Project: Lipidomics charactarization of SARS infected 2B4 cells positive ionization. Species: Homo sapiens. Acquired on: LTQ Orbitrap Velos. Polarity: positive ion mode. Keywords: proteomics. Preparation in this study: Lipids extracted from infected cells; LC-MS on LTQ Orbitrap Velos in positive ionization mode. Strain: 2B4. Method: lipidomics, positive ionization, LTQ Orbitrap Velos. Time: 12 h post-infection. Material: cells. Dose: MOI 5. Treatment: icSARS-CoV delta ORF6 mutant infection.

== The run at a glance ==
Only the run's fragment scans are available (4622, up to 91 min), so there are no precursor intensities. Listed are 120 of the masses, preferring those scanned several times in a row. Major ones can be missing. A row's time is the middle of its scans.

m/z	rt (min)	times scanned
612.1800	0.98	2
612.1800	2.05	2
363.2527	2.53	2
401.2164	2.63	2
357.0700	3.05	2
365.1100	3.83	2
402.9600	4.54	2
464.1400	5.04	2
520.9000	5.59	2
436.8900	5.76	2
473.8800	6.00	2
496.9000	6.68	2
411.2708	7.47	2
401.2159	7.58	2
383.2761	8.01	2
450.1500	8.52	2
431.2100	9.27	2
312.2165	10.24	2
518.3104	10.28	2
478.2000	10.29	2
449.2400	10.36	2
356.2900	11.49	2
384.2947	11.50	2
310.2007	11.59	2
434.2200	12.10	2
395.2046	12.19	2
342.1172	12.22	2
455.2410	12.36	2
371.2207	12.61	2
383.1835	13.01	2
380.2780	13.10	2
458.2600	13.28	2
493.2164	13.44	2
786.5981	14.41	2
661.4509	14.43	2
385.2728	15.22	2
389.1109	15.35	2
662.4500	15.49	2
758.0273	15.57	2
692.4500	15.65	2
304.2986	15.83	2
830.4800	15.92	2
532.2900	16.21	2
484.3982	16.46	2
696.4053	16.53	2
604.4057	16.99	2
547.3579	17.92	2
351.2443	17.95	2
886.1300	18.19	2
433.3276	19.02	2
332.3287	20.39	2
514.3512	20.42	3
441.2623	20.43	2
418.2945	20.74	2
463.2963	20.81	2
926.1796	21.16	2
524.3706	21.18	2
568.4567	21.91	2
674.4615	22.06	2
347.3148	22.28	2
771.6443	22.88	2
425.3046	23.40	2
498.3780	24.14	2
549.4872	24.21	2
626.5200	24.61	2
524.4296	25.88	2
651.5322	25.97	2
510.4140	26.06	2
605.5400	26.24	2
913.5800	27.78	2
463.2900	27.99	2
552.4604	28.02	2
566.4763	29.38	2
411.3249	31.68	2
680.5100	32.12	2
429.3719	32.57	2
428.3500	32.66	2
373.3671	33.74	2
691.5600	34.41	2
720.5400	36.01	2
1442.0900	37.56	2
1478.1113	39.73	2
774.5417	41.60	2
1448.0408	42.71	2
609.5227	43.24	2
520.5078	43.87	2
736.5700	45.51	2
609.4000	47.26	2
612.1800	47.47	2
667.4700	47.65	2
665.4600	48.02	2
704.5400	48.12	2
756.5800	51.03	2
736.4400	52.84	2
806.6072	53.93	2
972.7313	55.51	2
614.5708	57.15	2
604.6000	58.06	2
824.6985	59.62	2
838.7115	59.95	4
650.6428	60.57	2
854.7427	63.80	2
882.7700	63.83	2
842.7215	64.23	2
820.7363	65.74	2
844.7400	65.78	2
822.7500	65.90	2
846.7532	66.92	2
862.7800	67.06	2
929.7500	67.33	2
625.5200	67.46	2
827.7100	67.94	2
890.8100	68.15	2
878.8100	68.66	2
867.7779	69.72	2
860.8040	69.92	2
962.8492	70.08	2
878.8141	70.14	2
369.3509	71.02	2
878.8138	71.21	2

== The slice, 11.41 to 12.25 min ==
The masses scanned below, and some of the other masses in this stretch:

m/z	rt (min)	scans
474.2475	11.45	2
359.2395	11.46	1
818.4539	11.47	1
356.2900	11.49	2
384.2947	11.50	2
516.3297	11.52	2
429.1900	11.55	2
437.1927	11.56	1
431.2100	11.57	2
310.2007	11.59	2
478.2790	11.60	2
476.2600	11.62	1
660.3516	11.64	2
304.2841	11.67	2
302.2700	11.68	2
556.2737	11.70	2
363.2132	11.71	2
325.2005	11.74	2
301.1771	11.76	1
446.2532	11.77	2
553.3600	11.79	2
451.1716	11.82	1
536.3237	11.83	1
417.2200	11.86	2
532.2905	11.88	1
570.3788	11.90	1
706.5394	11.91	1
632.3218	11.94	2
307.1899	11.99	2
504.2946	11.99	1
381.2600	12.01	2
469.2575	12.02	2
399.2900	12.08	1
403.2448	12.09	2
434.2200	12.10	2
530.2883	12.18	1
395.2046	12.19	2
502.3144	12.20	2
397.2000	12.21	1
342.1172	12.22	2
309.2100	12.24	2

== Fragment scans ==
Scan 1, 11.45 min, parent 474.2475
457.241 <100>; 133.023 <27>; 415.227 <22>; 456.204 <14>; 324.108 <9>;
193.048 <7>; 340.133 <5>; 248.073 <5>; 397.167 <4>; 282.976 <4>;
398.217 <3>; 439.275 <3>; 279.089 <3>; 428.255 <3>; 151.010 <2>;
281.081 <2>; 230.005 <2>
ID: Tentative composition C26H36NO7+. A better scan would help confirm this. Some main peaks are unassigned, so the spectrum may be mixed.

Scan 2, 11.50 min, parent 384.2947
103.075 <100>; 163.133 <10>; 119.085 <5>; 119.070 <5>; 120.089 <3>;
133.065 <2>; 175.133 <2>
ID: Likely formula C18H38O7 ([M+NH4]+, ion C18H42NO7+). Class: Organooxygen compounds.
Structure candidates for C18H38O7 [M+NH4]+, most likely first:
  CCCCOCCOCCOCOCOCCOCCOCCCC (in silico) (19%)
  none of these (81%)
Peak assignments:
  m/z 163.133 C8H19O3+
  m/z 119.085 C9H11+
  m/z 119.070 C5H11O3+
  m/z 103.075 C5H11O2+

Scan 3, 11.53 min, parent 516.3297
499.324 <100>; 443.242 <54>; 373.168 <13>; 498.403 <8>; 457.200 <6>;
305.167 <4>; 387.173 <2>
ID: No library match. Tentative formulas, best first: C23H51NO9P+, score 0.13.

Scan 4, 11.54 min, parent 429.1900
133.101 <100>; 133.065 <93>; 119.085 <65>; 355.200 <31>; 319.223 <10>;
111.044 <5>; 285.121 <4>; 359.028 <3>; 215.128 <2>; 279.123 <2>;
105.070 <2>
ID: Tentative composition C24H29O7+.
Peak assignments:
  m/z 133.101 C10H13+
  m/z 133.065 C9H9O+
  m/z 119.085 C9H11+
  m/z 111.044 C6H7O2+

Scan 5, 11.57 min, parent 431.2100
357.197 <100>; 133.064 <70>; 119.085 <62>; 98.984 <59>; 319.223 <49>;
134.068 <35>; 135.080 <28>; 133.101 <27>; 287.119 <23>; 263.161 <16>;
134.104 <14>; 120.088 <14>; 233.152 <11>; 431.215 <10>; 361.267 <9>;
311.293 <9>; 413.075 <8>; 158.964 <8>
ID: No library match. Formula: undetermined. Fragments with one fitting formula: 133.101 C10H13+, 119.085 C9H11+.

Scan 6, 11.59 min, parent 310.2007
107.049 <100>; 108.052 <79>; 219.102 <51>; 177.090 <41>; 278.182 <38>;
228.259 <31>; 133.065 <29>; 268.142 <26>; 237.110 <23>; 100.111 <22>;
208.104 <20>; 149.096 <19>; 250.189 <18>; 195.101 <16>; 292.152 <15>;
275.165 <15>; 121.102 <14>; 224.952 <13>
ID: The ion is C17H28NO4+.

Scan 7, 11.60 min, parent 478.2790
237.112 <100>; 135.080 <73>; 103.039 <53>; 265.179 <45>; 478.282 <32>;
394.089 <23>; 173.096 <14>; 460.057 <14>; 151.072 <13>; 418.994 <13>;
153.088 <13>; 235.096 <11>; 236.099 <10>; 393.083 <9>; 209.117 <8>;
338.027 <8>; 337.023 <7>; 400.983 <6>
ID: Likely formula C26H36O7 ([M+NH4]+, ion C26H40NO7+).
Structure candidates for C26H36O7 [M+NH4]+, most likely first:
  CCCCOCC(O)COc1ccc(C(C)(C)c2ccc(OCC(O)COC=O)cc2)cc1 (in silico) (16%)
  CC(C)COCC(O)COc1ccc(C(C)(C)c2ccc(OCC(O)COC=O)cc2)cc1 (in silico) (5%)
  none of these (79%)
Peak assignments:
  m/z 478.282 precursor
  m/z 265.179 C16H25O3+
  m/z 237.112 C13H17O4+
  m/z 235.096 C13H15O4+
  m/z 209.117 C12H17O3+
  m/z 173.096 C12H13O+
  m/z 135.080 C9H11O+
  m/z 103.039 C4H7O3+

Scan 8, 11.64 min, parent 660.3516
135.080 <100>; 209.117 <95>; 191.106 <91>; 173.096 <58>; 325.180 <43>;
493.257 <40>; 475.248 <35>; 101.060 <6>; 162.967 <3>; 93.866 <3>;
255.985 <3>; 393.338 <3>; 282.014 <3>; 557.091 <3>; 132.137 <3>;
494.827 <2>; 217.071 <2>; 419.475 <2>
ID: Likely CC(C)(c1ccc(OCC(O)CO)cc1)c1ccc(OCC(O)COc2ccc(C(C)(C)c3ccc(OCC4CO4)cc3)cc2)cc1 (C39H46O8, [M+NH4]+). Class: Benzene and substituted derivatives.
Structure candidates for C39H46O8 [M+NH4]+, most likely first:
  CC(C)(c1ccc(OCC(O)CO)cc1)c1ccc(OCC(O)COc2ccc(C(C)(C)c3ccc(OCC4CO4)cc3)cc2)cc1 (77%)
  none of these (23%)
Peak assignments:
  m/z 493.257 C30H37O6+
  m/z 475.248 C30H35O5+
  m/z 325.180 C21H25O3+
  m/z 209.117 C12H17O3+ from *C(C)(C)c1ccc(OCC(O)CO)cc1
  m/z 191.106 C12H15O2+ from *C(C)(C)c1ccc(OCC2CO2)cc1
  m/z 173.096 C12H13O+
  m/z 135.080 C9H11O+
  m/z 101.060 C5H9O2+

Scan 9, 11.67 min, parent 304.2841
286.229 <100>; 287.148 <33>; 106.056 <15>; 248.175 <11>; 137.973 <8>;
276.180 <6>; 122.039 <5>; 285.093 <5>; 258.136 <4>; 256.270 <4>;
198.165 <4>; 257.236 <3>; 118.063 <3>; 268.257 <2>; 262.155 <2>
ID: Tentative composition C17H38NO3+. A better scan would help confirm this. Some main peaks are unassigned, so the spectrum may be mixed.

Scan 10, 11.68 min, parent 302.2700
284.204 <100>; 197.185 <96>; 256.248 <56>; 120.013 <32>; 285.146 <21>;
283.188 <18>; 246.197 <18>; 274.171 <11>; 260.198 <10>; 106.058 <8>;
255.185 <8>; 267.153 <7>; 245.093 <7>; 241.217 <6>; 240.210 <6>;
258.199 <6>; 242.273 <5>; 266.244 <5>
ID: Tentative composition C17H36NO3+. A better scan would help confirm this. Some main peaks are unassigned, so the spectrum may be mixed.

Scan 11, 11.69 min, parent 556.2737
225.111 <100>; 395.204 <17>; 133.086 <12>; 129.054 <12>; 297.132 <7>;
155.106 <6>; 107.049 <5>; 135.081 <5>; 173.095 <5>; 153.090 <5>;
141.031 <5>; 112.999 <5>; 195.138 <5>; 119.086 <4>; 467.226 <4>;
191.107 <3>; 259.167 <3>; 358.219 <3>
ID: Tentative composition C27H42NO11+.
Peak assignments:
  m/z 395.204 C21H31O7+
  m/z 297.132 C15H21O6+
  m/z 225.111 C12H17O4+
  m/z 195.138 C12H19O2+
  m/z 173.095 C12H13O+
  m/z 155.106 C9H15O2+
  m/z 153.090 C9H13O2+
  m/z 135.081 C9H11O+
  m/z 133.086 C6H13O3+
  m/z 129.054 C6H9O3+
  m/z 107.049 C7H7O+

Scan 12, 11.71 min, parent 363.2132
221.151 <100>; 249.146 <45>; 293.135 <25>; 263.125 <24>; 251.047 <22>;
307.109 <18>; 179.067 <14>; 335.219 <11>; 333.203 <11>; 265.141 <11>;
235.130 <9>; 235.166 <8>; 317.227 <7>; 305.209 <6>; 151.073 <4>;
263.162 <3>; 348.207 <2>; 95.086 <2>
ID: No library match. Formula: undetermined. Neutral losses: CO to 335.219, CH2O to 333.203.

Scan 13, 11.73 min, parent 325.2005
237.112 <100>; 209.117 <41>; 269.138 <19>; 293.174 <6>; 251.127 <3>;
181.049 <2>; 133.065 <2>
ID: Likely formula C18H28O5 ([M+H]+, ion C18H29O5+).
Peak assignments:
  m/z 293.174 C17H25O4+ (loss of CH4O)
  m/z 269.138 C14H21O5+ (loss of C4H8)
  m/z 237.112 C13H17O4+ (loss of C5H12O)
  m/z 209.117 C12H17O3+

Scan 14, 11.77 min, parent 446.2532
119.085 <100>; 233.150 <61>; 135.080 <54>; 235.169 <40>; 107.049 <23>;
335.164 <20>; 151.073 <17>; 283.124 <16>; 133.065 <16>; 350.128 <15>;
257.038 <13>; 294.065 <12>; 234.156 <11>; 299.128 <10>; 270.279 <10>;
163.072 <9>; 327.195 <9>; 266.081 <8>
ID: Likely formula C25H32O6 ([M+NH4]+, ion C25H36NO6+). A better scan would help confirm this.
Peak assignments:
  m/z 335.164 C22H23O3+
  m/z 327.195 C21H27O3+
  m/z 299.128 C18H19O4+
  m/z 235.169 C15H23O2+
  m/z 135.080 C9H11O+
  m/z 133.065 C9H9O+
  m/z 119.085 C9H11+
  m/z 107.049 C7H7O+

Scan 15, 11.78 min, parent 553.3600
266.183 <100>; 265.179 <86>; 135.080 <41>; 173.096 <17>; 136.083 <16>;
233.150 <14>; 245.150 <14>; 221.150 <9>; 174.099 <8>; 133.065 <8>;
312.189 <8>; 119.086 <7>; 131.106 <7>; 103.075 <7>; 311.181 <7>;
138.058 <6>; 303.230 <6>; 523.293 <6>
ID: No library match. Tentative formulas, best first: C26H54N2O8P+, score 0.14. Fragments with one fitting formula: 119.086 C9H11+.

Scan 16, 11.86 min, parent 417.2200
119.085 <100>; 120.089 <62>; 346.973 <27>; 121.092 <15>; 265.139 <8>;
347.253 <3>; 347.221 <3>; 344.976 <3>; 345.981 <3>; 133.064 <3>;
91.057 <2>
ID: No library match. Tentative formulas, best first: C23H33N2O3S+, score 0.11. Fragments with one fitting formula: 119.085 C9H11+.

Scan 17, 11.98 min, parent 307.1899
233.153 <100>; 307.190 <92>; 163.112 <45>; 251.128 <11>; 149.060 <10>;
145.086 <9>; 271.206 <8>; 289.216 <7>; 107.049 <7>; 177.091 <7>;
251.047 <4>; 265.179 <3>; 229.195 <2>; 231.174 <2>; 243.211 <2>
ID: The ion is C18H27O4+.
Peak assignments:
  m/z 307.190 precursor
  m/z 251.128 C14H19O4+ (loss of C4H8)
  m/z 233.153 C15H21O2+ (loss of C3H6O2)
  m/z 177.091 C11H13O2+
  m/z 163.112 C11H15O+
  m/z 149.060 C9H9O2+
  m/z 145.086 C7H13O3+
  m/z 107.049 C7H7O+

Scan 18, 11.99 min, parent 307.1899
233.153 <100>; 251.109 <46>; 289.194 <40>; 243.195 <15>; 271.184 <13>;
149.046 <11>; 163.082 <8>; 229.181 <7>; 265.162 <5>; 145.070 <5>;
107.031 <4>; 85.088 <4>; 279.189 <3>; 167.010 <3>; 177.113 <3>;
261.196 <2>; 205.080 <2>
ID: Tentative composition C18H27O4+.

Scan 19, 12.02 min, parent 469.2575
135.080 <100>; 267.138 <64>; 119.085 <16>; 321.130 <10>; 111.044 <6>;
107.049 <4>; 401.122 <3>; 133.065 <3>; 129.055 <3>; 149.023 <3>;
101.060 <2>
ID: Tentative composition C28H37O6+. A better scan would help confirm this.
Peak assignments:
  m/z 267.138 C18H19O2+
  m/z 135.080 C9H11O+
  m/z 119.085 C9H11+
  m/z 111.044 C6H7O2+

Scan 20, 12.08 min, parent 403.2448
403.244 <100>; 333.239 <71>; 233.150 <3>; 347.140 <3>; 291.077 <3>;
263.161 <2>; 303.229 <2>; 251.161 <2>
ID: Tentative composition C22H36NaO5+. Another ion of the same compound would help confirm this.
Peak assignments:
  m/z 403.244 precursor
  m/z 333.239 C19H34NaO3+ (loss of C3H2O2)
  m/z 233.150 C13H22NaO2+

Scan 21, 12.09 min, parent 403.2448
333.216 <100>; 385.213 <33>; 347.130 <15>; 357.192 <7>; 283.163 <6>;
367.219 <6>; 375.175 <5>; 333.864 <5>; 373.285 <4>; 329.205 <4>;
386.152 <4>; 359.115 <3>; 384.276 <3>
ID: Tentative composition C22H36NaO5+. Another ion of the same compound would help confirm this.

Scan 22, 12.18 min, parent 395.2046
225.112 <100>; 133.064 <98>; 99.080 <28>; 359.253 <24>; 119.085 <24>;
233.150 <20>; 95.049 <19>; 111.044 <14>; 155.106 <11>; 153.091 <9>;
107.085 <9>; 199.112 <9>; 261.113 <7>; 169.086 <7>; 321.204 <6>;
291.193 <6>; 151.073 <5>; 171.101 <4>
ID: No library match. Formula: undetermined. Fragments with one fitting formula: 119.085 C9H11+, 111.044 C6H7O2+, 107.085 C8H11+, 99.080 C6H11O+, 95.049 C6H7O+.

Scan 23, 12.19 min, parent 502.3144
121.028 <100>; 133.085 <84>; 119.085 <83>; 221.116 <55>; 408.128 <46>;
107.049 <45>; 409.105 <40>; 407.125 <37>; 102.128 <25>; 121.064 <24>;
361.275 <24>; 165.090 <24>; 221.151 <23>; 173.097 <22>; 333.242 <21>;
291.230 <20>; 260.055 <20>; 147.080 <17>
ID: Tentative composition C29H44NO6+. A better scan would help confirm this.
Peak assignments:
  m/z 361.275 C26H35N+•
  m/z 333.242 C21H33O3+
  m/z 260.055 C13H10NO5+
  m/z 221.116 C13H17O3+
  m/z 165.090 C10H13O2+
  m/z 147.080 C10H11O+
  m/z 121.064 C8H9O+
  m/z 121.028 C7H5O2+
  m/z 119.085 C9H11+
  m/z 107.049 C7H7O+
  m/z 102.128 C6H16N+

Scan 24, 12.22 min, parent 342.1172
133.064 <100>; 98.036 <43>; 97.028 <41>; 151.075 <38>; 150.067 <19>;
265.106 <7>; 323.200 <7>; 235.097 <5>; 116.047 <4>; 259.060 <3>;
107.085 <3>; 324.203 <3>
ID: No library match. Tentative formulas, best first: C15H20NO8+, score 0.76. Under C15H20NO8+: assigned product ions: 265.106 C14H17O5+, 235.097 C13H15O4+, 151.075 C9H11O2+, 133.064 C9H9O+, 97.028 C5H5O2+.

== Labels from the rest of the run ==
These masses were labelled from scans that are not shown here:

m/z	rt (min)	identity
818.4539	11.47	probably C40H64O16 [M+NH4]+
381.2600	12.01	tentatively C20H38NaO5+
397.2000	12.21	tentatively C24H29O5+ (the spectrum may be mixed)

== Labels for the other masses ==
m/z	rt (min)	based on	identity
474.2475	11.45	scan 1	tentatively C26H36NO7+ (the spectrum may be mixed)
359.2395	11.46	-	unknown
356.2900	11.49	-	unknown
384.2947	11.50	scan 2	probably C18H38O7 [M+NH4]+
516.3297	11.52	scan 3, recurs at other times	unknown (perhaps background, or a peak's tail)
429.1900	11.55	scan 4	tentatively C24H29O7+
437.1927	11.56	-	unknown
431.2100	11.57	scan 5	unknown
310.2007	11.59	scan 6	probably C17H28NO4+
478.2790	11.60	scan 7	probably C26H36O7 [M+NH4]+
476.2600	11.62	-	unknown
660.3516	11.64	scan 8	likely CC(C)(c1ccc(OCC(O)CO)cc1)c1ccc(OCC(O)COc2ccc(C(C)(C)c3ccc(OCC4CO4)cc3)cc2)cc1, C39H46O8 [M+NH4]+, usually a lab contaminant
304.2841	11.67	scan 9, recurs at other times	tentatively C17H38NO3+ (the spectrum may be mixed) (perhaps background, or a peak's tail)
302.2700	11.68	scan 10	tentatively C17H36NO3+ (the spectrum may be mixed)
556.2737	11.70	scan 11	tentatively C27H42NO11+
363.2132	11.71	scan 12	unknown
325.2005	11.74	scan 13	probably C18H28O5 [M+H]+
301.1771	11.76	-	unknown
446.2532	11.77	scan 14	probably C25H32O6 [M+NH4]+
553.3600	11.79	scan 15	unknown
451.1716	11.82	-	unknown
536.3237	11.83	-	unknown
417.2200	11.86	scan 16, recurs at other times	unknown (perhaps background, or a peak's tail)
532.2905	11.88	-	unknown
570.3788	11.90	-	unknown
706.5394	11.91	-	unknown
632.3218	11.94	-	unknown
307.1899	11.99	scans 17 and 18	C18H27O4+
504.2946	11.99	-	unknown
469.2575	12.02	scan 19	tentatively C28H37O6+
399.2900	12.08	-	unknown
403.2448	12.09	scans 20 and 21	tentatively C22H36NaO5+
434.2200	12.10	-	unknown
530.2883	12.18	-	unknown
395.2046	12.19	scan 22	unknown
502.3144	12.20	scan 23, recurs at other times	tentatively C29H44NO6+ (perhaps background, or a peak's tail)
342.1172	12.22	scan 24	unknown
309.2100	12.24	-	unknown